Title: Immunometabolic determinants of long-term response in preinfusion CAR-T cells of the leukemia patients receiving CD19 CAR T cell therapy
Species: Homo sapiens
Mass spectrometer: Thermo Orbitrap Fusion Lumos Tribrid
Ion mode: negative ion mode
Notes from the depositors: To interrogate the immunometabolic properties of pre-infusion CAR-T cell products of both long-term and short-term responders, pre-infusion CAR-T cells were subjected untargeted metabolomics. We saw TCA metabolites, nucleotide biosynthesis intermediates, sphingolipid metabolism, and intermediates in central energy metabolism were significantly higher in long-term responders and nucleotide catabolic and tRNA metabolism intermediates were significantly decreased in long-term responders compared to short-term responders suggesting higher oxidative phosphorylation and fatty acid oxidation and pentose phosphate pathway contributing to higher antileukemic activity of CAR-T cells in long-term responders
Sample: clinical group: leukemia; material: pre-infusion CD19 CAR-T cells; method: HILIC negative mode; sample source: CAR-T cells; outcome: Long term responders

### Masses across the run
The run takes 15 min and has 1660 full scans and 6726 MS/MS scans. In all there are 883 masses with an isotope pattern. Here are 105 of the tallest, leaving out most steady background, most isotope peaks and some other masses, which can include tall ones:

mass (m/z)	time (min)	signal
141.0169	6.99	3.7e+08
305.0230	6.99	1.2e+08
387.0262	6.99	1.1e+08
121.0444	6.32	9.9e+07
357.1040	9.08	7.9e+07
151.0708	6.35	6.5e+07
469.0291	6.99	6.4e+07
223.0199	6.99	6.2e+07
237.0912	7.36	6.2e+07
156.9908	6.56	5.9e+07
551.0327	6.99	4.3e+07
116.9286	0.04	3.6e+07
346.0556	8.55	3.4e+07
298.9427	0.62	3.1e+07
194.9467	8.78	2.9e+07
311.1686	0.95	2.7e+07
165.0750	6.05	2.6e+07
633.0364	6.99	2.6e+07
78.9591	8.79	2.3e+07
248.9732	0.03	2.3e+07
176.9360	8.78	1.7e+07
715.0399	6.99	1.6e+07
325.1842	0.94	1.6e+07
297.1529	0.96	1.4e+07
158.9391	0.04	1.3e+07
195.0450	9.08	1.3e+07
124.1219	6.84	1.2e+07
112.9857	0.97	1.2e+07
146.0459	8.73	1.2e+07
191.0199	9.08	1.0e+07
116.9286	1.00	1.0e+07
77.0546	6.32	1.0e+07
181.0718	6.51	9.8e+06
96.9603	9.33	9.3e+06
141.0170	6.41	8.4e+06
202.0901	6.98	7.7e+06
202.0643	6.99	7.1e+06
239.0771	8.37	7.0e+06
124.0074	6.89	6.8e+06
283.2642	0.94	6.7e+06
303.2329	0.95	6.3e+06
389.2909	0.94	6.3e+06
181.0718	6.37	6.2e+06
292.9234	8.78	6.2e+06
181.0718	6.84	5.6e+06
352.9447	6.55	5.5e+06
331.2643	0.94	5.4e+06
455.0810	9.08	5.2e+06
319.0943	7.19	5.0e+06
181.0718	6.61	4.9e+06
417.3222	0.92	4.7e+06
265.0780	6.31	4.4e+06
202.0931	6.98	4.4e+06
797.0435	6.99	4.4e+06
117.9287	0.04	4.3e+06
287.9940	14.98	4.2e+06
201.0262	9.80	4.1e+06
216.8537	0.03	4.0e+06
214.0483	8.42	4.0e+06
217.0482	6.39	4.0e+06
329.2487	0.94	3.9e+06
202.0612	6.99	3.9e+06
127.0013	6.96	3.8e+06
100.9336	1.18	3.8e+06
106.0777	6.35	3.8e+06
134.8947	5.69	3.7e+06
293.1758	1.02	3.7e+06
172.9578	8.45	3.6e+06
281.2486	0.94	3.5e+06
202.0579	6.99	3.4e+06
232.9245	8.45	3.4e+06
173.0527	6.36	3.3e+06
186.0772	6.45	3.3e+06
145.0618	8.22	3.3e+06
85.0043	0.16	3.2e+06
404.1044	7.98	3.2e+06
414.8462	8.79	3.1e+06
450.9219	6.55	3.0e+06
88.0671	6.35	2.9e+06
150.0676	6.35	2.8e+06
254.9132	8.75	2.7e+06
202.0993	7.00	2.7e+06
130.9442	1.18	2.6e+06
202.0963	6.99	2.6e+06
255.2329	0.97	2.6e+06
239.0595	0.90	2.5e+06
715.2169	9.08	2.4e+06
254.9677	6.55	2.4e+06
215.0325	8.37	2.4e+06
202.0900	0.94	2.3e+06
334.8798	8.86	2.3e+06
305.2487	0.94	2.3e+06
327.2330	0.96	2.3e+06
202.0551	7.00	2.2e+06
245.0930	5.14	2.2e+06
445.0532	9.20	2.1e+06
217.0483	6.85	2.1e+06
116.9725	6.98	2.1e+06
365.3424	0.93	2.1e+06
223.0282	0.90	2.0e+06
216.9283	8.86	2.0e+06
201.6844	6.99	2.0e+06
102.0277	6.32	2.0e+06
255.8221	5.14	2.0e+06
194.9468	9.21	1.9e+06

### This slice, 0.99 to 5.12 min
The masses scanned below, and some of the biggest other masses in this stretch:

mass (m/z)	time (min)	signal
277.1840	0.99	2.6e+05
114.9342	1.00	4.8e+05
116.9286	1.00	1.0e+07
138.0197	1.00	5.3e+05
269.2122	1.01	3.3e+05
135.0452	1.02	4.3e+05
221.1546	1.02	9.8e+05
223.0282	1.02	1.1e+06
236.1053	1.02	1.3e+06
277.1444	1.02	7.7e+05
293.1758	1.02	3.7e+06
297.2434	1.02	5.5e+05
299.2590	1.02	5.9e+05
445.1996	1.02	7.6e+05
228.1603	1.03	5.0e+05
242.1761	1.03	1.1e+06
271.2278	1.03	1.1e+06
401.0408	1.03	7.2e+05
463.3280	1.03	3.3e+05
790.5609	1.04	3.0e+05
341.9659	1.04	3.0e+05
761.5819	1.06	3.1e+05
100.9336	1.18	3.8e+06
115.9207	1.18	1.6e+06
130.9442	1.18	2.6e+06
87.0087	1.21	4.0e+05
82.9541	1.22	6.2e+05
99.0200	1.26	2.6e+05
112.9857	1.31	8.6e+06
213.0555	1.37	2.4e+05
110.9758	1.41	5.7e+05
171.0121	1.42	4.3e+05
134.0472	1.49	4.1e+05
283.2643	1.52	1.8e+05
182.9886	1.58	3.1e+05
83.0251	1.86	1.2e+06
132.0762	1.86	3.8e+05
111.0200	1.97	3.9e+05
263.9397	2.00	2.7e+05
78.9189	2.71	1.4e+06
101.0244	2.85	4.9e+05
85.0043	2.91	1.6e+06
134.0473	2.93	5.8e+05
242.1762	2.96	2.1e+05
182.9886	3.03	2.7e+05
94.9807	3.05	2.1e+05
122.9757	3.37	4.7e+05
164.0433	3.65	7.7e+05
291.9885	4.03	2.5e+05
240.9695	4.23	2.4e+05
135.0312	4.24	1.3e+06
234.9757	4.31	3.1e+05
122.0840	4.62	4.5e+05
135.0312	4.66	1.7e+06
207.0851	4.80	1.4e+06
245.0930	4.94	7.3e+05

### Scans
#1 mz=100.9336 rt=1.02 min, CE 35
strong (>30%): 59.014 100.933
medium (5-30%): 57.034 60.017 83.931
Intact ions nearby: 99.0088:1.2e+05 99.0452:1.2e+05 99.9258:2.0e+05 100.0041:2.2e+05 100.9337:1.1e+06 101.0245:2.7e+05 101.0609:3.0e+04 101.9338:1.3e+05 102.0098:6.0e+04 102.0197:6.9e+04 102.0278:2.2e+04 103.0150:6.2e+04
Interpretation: No confident match or formula.

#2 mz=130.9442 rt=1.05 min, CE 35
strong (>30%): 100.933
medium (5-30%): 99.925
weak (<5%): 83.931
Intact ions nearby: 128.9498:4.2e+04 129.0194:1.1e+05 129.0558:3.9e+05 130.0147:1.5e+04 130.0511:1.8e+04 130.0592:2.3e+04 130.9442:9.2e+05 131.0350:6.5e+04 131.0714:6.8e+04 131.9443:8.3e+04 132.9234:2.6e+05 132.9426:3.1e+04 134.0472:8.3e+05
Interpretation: Likely inorganic or metal-containing ion.

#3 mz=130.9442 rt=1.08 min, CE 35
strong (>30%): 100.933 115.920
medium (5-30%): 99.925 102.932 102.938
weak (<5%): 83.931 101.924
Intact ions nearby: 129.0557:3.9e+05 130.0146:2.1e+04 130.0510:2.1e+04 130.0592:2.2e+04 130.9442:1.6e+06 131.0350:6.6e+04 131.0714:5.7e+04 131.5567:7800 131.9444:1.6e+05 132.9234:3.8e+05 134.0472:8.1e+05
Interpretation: Likely inorganic or metal-containing ion.

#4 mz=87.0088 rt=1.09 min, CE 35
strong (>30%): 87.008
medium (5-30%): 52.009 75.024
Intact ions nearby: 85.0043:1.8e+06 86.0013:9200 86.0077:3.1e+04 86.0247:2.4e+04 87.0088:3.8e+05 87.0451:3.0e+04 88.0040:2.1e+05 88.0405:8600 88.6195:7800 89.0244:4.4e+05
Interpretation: The ion is C3H3O3-. A better scan would help confirm this.

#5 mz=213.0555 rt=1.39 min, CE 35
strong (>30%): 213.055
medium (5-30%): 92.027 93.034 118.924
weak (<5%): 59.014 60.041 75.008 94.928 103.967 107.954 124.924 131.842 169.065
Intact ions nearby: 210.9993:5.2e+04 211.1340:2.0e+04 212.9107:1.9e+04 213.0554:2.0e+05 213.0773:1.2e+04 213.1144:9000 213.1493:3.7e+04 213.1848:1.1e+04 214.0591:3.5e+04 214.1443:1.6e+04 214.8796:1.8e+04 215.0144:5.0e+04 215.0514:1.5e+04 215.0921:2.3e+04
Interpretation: C13H9O3-; most likely C13H10O3 as [M-H]-. No structure assigned.
Peak formulas, by exact mass: m/z 59.014 C2H3O2-; m/z 75.008 C2H3O3-; m/z 92.027 C6H4O-•; m/z 93.034 C6H5O-; m/z 169.065 C12H9O- (loss of CO2); m/z 213.055 precursor
Ranked candidates for C13H10O3 [M-H]-: 16% 4,4'-Dihydroxybenzophenone, O=C(c1ccc(O)cc1)c1ccc(O)cc1; 5% Diphenyl carbonate, O=C(Oc1ccccc1)Oc1ccccc1; 5% Phenyl salicylate, O=C(Oc1ccccc1)c1ccccc1O; 4% Phenylparaben, O=C(Oc1ccccc1)c1ccc(O)cc1; 70% something else

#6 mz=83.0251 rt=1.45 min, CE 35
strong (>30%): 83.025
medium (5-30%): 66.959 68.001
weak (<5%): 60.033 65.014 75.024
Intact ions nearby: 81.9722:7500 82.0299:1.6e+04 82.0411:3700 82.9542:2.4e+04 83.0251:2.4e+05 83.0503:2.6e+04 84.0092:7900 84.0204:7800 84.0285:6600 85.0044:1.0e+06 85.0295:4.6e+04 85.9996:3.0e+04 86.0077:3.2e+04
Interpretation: C3H3N2O-; most likely C3H4N2O as [M-H]-. No structure assigned.
Peak formulas, by exact mass: m/z 65.014 C3HN2- (loss of H2O); m/z 68.001 C2N2O-•; m/z 83.025 precursor
Ranked candidates for C3H4N2O [M-H]-: 34% 1,3-Dihydroimidazol-2-one, O=c1[nH]cc[nH]1; 66% something else

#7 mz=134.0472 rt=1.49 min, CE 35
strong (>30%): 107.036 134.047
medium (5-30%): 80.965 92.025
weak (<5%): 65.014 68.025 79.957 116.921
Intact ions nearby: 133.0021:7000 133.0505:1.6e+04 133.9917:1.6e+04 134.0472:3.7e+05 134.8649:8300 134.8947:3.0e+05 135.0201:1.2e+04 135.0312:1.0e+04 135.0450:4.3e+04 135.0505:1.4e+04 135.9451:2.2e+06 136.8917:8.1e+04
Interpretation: C5H5N5, seen as [M-H]-; assigned to Adenine, Nc1nc[nH]c2ncnc1-2.
Peak formulas, by exact mass: m/z 65.014 C3HN2- (loss of C2H3N3); m/z 92.025 C4H2N3- (loss of CH2N2); m/z 107.036 C4H3N4- (loss of HCN); m/z 134.047 precursor
Ranked candidates for C5H5N5 [M-H]-: 93% Adenine, Nc1nc[nH]c2ncnc1-2; 7% something else

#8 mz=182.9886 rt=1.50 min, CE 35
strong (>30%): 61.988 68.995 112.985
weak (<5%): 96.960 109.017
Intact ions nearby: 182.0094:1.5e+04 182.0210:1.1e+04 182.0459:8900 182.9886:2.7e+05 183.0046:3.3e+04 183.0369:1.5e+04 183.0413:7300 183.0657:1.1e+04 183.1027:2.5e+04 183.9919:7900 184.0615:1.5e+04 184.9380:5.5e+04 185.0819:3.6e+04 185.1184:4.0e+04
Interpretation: The ion is C3HF6O2-. Likely class: Organooxygen compounds.
Peak formulas, by exact mass: m/z 68.995 CF3-; m/z 112.985 C2F3O2- (loss of CHF3)

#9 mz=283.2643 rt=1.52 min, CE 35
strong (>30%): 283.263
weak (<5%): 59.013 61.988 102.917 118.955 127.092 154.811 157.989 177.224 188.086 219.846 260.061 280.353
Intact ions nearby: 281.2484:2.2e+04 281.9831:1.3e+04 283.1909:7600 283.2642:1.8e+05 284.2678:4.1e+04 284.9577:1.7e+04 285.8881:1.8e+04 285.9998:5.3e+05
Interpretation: Best ion formula, uncertain: C18H35O2-.

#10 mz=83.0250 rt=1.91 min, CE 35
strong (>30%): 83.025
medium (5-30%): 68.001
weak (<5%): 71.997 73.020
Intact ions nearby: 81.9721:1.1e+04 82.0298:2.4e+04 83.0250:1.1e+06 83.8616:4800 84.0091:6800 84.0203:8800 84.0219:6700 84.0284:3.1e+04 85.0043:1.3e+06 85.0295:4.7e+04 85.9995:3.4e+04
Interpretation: C3H3N2O-; most likely C3H4N2O as [M-H]-. No structure assigned.
Peak formulas, by exact mass: m/z 68.001 C2N2O-•; m/z 83.025 precursor
Ranked candidates for C3H4N2O [M-H]-: 16% 1,3-Dihydroimidazol-2-one, O=c1[nH]cc[nH]1; 84% something else

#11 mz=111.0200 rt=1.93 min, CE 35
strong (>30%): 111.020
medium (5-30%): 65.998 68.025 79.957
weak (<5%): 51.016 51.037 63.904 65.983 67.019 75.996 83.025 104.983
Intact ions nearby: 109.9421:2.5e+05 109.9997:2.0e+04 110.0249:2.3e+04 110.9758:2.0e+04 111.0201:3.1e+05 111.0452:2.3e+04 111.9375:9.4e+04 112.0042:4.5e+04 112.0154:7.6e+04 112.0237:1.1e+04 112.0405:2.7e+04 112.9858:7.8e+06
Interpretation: The ion is C4H3N2O2-. A better scan would help confirm this.

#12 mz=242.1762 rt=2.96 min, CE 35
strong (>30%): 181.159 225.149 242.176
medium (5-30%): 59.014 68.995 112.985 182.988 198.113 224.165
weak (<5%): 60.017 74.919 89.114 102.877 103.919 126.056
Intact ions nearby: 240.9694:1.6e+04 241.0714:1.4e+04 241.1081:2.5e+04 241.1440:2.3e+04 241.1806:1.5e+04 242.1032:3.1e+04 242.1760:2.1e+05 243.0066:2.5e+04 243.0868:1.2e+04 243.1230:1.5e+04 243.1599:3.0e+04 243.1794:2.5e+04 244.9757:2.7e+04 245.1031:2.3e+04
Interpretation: C13H24NO3-; most likely C13H25NO3 as [M-H]-. No structure assigned. Likely class: Fatty Acyls.
Peak formulas, by exact mass: m/z 59.014 C2H3O2-; m/z 126.056 C6H8NO2-; m/z 181.159 C12H21O- (loss of CH3NO2); m/z 198.113 C10H16NO3- (loss of C3H8); m/z 224.165 C13H22NO2- (loss of H2O); m/z 225.149 C13H21O3- (loss of NH3); m/z 242.176 precursor
Ranked candidates for C13H25NO3 [M-H]-: 18% 13-amino-13-oxotridecanoic acid, NC(=O)CCCCCCCCCCCC(=O)O (in silico); 82% something else

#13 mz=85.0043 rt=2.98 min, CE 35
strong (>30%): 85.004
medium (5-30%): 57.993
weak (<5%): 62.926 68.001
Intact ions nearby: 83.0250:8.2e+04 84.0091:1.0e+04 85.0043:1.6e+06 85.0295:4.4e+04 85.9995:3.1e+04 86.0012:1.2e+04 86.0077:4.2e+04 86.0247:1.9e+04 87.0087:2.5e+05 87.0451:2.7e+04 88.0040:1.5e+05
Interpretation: C2HN2O2-; most likely C2H2N2O2 as [M-H]-. No structure assigned.
Peak formulas, by exact mass: m/z 57.993 CNO2- (loss of HCN); m/z 68.001 C2N2O-•; m/z 85.004 precursor
Ranked candidates for C2H2N2O2 [M-H]-: 48% 1-cyano-N-hydroxyformamide, N#CC(=O)NO; 8% Furoxan, [O-][n+]1ccno1; 44% something else

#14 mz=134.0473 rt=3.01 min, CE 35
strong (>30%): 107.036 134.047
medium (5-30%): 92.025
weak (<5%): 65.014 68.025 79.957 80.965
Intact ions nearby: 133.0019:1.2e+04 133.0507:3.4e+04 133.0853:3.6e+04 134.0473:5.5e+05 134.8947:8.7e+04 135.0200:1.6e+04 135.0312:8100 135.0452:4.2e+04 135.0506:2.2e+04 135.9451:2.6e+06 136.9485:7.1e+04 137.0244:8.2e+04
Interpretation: C5H5N5, seen as [M-H]-; assigned to Adenine, Nc1nc[nH]c2ncnc1-2.
Peak formulas, by exact mass: m/z 65.014 C3HN2- (loss of C2H3N3); m/z 92.025 C4H2N3- (loss of CH2N2); m/z 107.036 C4H3N4- (loss of HCN); m/z 134.047 precursor
Ranked candidates for C5H5N5 [M-H]-: 95% Adenine, Nc1nc[nH]c2ncnc1-2; 5% something else

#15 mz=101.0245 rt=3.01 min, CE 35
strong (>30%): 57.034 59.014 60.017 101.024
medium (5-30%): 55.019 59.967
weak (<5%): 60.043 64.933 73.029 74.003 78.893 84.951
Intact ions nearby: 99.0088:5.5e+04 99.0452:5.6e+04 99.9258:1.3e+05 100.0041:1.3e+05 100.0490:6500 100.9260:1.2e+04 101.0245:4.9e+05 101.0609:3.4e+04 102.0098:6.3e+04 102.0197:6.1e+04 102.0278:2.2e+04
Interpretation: The ion is C4H5O3-.
Peak formulas, by exact mass: m/z 55.019 C3H3O- (loss of CH2O2); m/z 57.034 C3H5O- (loss of CO2); m/z 59.014 C2H3O2- (loss of C2H2O); m/z 73.029 C3H5O2- (loss of CO); m/z 101.024 precursor

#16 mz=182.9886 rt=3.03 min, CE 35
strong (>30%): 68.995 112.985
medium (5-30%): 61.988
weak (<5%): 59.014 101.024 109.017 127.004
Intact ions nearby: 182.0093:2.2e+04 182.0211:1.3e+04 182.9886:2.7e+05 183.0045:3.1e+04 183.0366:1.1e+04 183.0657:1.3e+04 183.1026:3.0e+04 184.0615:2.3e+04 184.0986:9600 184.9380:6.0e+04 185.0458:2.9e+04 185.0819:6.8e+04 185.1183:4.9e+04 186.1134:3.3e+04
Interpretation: The ion is C3HF6O2-. Likely class: Organooxygen compounds.
Peak formulas, by exact mass: m/z 68.995 CF3-; m/z 112.985 C2F3O2- (loss of CHF3)

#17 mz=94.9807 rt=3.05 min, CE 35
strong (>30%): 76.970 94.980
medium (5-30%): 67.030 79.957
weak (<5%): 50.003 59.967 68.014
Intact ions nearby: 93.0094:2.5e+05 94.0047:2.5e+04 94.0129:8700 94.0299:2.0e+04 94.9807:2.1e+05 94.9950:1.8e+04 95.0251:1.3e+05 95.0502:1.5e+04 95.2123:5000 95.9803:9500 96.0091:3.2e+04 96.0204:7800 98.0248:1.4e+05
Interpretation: The ion is CH3O3S-. May be an in-source fragment.
Peak formulas, by exact mass: m/z 76.970 CHO2S- (loss of H2O); m/z 94.980 precursor

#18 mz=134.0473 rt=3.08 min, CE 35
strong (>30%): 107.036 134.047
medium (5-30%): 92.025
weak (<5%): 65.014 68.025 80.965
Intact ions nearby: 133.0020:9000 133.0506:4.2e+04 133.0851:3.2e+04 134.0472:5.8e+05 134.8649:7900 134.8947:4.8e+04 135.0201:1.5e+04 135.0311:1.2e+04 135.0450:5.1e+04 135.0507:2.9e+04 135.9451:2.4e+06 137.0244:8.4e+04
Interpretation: C5H5N5, seen as [M-H]-; assigned to Adenine, Nc1nc[nH]c2ncnc1-2.
Peak formulas, by exact mass: m/z 65.014 C3HN2- (loss of C2H3N3); m/z 92.025 C4H2N3- (loss of CH2N2); m/z 107.036 C4H3N4- (loss of HCN); m/z 134.047 precursor
Ranked candidates for C5H5N5 [M-H]-: 95% Adenine, Nc1nc[nH]c2ncnc1-2; 5% something else

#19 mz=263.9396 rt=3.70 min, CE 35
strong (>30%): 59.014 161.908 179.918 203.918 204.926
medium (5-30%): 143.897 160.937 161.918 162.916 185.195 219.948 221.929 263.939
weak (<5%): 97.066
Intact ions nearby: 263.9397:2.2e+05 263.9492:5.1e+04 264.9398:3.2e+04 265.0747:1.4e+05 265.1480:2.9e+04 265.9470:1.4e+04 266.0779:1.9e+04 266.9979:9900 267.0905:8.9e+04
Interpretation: Likely inorganic or metal-containing ion.

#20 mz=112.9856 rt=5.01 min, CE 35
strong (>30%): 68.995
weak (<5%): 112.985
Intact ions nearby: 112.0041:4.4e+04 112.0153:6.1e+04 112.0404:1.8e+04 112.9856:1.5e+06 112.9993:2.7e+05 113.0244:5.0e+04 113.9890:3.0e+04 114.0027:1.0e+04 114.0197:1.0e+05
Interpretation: [M-H]- of C2HF3O2; best candidate, uncertain: Trifluoroacetic acid, O=C(O)C(F)(F)F. Likely class: Carboxylic acids and derivatives. A better scan would help confirm this.
Peak formulas, by exact mass: m/z 68.995 CF3- (loss of CO2); m/z 112.985 precursor
Ranked candidates for C2HF3O2 [M-H]-: 54% Trifluoroacetic acid, O=C(O)C(F)(F)F; 10% 2,2-difluoro-2-hydroxyacetyl fluoride, O=C(F)C(O)(F)F; 4% difluoromethyl carbonofluoridate, O=C(F)OC(F)F; 32% something else

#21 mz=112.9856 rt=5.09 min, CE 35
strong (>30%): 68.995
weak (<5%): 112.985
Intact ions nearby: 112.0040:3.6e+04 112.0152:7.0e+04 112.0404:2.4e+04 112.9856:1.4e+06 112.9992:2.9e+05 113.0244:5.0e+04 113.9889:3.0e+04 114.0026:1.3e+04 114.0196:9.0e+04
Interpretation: [M-H]- of C2HF3O2; best candidate, uncertain: Trifluoroacetic acid, O=C(O)C(F)(F)F. Likely class: Carboxylic acids and derivatives. A better scan would help confirm this.
Peak formulas, by exact mass: m/z 68.995 CF3- (loss of CO2); m/z 112.985 precursor
Ranked candidates for C2HF3O2 [M-H]-: 54% Trifluoroacetic acid, O=C(O)C(F)(F)F; 10% 2,2-difluoro-2-hydroxyacetyl fluoride, O=C(F)C(O)(F)F; 4% difluoromethyl carbonofluoridate, O=C(F)OC(F)F; 32% something else

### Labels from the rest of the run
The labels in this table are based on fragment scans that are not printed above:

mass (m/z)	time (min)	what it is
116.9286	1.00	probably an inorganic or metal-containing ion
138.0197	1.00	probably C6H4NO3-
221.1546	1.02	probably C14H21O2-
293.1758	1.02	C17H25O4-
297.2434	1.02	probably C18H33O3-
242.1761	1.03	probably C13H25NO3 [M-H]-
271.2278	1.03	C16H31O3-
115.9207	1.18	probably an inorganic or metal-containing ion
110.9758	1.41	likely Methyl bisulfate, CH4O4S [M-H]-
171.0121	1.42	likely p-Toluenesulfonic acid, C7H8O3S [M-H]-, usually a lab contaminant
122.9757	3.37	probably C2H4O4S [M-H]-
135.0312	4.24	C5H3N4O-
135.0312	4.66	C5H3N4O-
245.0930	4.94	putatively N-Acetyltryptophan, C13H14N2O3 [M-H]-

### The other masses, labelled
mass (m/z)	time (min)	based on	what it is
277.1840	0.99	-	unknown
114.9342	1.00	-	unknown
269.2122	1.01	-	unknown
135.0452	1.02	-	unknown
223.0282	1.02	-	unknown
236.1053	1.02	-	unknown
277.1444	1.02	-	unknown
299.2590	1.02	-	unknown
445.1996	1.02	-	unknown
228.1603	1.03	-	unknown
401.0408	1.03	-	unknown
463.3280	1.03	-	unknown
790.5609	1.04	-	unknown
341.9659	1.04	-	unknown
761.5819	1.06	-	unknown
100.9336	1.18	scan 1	unknown
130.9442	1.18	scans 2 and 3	probably an inorganic or metal-containing ion
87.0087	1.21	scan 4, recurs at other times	probably C3H3O3- (perhaps background, or a peak's tail)
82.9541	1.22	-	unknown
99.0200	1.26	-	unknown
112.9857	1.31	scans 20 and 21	tentatively Trifluoroacetic acid, C2HF3O2 [M-H]-, usually a lab contaminant
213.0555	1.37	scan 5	probably C13H10O3 [M-H]-
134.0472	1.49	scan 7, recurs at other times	Adenine, C5H5N5 [M-H]- (perhaps background, or a peak's tail)
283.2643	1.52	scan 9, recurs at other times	tentatively C18H35O2- (perhaps background, or a peak's tail)
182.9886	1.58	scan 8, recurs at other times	C3HF6O2- (perhaps background, or a peak's tail)
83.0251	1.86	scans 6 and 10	probably C3H4N2O [M-H]-
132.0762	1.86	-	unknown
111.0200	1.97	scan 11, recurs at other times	probably C4H3N2O2- (perhaps background, or a peak's tail)
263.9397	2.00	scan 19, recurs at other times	probably an inorganic or metal-containing ion (perhaps background, or a peak's tail)
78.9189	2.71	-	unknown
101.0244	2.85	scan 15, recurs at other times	C4H5O3- (perhaps background, or a peak's tail)
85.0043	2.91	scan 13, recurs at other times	probably C2H2N2O2 [M-H]- (perhaps background, or a peak's tail)
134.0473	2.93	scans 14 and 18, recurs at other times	Adenine, C5H5N5 [M-H]- (perhaps background, or a peak's tail)
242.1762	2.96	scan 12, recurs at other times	probably C13H25NO3 [M-H]- (perhaps background, or a peak's tail)
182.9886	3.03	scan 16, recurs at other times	C3HF6O2- (perhaps background, or a peak's tail)
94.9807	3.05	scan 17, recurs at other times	probably CH3O3S- (perhaps background, or a peak's tail)
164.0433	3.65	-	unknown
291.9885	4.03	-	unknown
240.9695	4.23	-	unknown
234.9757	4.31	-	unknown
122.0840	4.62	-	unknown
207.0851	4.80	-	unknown